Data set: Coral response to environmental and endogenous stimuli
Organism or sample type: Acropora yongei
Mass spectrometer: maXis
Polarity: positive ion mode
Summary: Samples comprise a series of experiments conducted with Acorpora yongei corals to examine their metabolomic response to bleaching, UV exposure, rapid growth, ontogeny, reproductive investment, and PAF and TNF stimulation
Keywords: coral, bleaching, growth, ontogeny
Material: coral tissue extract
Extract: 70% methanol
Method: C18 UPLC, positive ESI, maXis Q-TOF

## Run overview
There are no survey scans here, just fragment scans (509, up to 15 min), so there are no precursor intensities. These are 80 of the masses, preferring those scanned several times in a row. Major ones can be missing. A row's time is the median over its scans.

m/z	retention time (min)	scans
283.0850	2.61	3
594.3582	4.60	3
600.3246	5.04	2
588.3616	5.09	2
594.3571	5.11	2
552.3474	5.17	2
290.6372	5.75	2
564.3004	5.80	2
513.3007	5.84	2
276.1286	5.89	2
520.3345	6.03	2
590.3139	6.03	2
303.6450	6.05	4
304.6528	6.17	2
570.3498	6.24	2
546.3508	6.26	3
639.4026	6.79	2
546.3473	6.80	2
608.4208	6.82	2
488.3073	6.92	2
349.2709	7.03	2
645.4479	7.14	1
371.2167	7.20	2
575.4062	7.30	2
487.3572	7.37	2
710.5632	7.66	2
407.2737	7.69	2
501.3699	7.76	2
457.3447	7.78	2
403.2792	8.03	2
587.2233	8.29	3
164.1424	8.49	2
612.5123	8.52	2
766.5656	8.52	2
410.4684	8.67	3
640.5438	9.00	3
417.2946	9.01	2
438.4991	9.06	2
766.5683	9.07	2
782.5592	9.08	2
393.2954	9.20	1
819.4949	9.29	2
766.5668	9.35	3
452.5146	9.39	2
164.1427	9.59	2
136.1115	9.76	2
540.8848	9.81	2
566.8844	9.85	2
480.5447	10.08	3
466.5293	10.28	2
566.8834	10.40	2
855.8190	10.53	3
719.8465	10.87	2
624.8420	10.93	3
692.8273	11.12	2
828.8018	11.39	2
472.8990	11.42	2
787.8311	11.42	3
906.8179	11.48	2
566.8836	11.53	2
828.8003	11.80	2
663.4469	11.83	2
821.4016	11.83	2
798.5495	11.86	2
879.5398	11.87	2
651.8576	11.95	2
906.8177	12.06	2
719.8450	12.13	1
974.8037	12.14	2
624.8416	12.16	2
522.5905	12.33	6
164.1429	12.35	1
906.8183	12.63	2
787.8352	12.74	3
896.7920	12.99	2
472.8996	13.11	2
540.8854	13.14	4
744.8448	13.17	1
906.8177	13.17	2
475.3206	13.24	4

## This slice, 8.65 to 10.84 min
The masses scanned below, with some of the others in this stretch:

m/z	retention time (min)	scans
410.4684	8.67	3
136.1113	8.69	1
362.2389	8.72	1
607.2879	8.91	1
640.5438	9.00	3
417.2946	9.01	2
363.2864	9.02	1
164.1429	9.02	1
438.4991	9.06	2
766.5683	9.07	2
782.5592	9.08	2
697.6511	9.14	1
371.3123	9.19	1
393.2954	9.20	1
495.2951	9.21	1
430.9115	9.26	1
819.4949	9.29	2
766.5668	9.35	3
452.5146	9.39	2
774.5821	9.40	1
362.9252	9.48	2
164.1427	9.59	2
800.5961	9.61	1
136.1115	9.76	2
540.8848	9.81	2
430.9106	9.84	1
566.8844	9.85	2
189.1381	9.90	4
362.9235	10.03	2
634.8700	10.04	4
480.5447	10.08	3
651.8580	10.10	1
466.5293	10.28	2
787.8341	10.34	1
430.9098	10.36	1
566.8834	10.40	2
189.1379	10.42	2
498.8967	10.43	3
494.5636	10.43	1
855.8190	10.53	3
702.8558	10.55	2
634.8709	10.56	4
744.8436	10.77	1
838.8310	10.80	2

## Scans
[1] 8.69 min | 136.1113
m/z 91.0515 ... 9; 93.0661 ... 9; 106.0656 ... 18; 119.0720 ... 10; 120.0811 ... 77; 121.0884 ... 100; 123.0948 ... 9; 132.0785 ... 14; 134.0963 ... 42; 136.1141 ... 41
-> Best ion formula, uncertain: C9H14N+. A better scan would help confirm this. Confidence 0.80.
Peaks: 120.0811: C8H10N+ loss of CH4 | 106.0656: C7H8N+ loss of C2H6

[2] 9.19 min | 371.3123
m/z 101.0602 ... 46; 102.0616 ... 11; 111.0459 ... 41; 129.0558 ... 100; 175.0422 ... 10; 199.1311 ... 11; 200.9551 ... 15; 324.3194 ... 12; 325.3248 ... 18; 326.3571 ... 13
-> [M+H]+ of C22H42O4; best candidate, uncertain: Di(2-ethylhexyl) adipate, CCCCC(CC)COC(=O)CCCCC(=O)OCC(CC)CCCC. Confidence 0.54.
Candidates for C22H42O4 [M+H]+, with the chance of each: 0.54 Di(2-ethylhexyl) adipate, CCCCC(CC)COC(=O)CCCCC(=O)OCC(CC)CCCC | 0.10 Dioctyl adipate, CCCCCCCCOC(=O)CCCCC(=O)OCCCCCCCC | 0.36 other
Peaks: 199.1311: C11H19O3+ | 129.0558: C6H9O3+ | 111.0459: C6H7O2+ | 101.0602: C5H9O2+

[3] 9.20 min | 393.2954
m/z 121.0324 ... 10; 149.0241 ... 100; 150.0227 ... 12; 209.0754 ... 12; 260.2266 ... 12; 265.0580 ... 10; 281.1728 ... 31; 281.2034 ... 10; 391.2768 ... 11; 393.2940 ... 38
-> Comes out with scan 2, and the two masses fit one molecule, C22H42O4, as [M+H]+ there and [M+Na]+ here. The ion is then C22H42NaO4+.

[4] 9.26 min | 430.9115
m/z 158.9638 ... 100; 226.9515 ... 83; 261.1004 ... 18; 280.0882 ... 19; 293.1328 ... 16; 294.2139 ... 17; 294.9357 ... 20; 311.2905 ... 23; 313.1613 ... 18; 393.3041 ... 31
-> Likely salt cluster ion. A better scan would help confirm this. Confidence 0.61.

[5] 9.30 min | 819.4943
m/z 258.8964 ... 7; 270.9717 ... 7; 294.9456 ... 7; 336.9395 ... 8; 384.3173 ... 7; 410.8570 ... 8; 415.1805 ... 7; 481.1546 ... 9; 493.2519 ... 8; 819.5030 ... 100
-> Best ion formula, uncertain: C44H77KO9P+. This ion alone may not settle the call.

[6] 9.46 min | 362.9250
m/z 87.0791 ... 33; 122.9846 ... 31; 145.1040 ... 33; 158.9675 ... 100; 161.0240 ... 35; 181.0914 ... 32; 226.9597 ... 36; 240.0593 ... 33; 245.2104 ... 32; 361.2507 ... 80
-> Likely salt cluster ion. A better scan would help confirm this. Confidence 0.69.

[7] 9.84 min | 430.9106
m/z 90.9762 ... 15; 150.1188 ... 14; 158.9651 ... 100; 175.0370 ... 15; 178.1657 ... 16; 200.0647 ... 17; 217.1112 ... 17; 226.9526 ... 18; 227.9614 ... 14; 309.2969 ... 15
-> Likely salt cluster ion. A better scan would help confirm this. Confidence 0.72.

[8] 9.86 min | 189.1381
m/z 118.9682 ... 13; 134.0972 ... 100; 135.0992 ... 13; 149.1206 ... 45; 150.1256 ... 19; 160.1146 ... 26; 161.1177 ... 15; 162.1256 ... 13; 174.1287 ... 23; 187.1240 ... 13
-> C12H17N2+; most likely C12H16N2 as [M+H]+. No structure assigned.

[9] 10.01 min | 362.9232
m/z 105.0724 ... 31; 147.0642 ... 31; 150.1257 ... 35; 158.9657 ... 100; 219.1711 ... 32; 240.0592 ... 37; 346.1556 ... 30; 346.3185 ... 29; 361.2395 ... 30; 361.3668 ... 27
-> Likely salt cluster ion. A better scan would help confirm this. Confidence 0.58.

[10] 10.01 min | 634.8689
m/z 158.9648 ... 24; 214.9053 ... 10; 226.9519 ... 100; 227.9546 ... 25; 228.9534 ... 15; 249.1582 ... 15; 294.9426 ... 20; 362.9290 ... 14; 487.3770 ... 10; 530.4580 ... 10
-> Likely inorganic or metal-containing ion. A better scan would help confirm this. Confidence 0.77.

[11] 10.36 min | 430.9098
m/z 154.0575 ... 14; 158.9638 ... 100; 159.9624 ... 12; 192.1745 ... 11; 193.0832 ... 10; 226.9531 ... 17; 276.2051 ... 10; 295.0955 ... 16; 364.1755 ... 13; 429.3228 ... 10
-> Likely salt cluster ion. A better scan would help confirm this. Confidence 0.67.

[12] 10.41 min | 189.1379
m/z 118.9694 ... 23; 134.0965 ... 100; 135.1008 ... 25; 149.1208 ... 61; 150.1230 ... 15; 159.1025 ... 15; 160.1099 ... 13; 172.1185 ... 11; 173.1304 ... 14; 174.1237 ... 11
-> Best ion formula, uncertain: C12H17N2+. A better scan would help confirm this. Confidence 0.86.
Peaks: 134.0965: C9H12N+ loss of C3H5N

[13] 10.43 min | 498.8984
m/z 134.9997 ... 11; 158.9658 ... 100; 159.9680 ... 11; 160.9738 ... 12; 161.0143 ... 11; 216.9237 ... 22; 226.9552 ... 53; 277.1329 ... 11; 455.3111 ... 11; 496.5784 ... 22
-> Likely salt cluster ion. A better scan would help confirm this. Confidence 0.57.

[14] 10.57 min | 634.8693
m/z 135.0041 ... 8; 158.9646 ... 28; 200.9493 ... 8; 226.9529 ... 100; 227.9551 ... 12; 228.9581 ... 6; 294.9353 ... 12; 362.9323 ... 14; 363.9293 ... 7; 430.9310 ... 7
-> Likely inorganic or metal-containing ion. A better scan would help confirm this. Confidence 0.76.

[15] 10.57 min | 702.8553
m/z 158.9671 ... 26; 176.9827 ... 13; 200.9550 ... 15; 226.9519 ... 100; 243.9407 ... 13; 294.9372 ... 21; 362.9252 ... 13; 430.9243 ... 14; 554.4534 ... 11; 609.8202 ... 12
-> Probably not a sample metabolite as such: salt cluster ion, C7H14O21P2Na9+. A better scan would help confirm this. Confidence 0.77.

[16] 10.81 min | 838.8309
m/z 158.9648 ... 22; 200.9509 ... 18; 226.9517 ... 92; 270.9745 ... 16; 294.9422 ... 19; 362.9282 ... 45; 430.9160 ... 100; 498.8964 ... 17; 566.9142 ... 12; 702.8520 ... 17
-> Probably not a sample metabolite as such: salt cluster ion, C9H8O17F12P2Na7+. A better scan would help confirm this. Confidence 0.56.

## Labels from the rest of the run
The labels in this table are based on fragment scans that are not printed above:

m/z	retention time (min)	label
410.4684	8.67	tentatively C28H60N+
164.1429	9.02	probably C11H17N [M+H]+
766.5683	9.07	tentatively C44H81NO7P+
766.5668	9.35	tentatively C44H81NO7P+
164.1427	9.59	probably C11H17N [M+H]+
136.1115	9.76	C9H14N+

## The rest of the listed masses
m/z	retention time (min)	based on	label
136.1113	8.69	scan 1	tentatively C9H14N+
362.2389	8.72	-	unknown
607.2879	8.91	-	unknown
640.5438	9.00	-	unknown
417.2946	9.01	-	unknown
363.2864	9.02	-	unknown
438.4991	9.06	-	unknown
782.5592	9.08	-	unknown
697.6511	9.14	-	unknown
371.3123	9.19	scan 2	tentatively Di(2-ethylhexyl) adipate, C22H42O4 [M+H]+, usually a lab contaminant
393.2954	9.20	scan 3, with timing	probably [M+Na]+ of the molecule that gives 371.3123 (tentatively Di(2-ethylhexyl) adipate), usually a lab contaminant
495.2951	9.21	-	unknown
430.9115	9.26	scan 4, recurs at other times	probably a salt cluster ion (perhaps background, or a peak's tail)
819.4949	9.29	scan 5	tentatively C44H77KO9P+
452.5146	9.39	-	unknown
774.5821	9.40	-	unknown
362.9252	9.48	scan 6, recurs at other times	probably a salt cluster ion (perhaps background, or a peak's tail)
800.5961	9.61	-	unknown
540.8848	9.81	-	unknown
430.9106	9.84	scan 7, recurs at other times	probably a salt cluster ion (perhaps background, or a peak's tail)
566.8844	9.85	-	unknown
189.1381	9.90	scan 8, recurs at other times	probably C12H16N2 [M+H]+ (perhaps background, or a peak's tail)
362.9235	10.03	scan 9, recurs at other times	probably a salt cluster ion (perhaps background, or a peak's tail)
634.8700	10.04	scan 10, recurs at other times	probably an inorganic or metal-containing ion (perhaps background, or a peak's tail)
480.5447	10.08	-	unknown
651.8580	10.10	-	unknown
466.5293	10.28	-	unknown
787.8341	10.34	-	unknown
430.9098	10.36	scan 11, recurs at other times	probably a salt cluster ion (perhaps background, or a peak's tail)
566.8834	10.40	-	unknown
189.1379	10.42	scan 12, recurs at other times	tentatively C12H17N2+ (perhaps background, or a peak's tail)
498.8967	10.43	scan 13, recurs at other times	probably a salt cluster ion (perhaps background, or a peak's tail)
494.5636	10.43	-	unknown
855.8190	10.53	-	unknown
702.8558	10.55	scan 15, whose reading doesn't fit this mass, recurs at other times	unknown (perhaps background, or a peak's tail)
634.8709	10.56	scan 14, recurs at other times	probably an inorganic or metal-containing ion (perhaps background, or a peak's tail)
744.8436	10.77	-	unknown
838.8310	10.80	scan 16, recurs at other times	probably a salt cluster ion (perhaps background, or a peak's tail)

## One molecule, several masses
- At 9.19 min, 2 masses probably come from one molecule, tentatively Di(2-ethylhexyl) adipate (C22H42O4), usually a lab contaminant: 371.3123 [M+H]+ and 393.2954 [M+Na]+.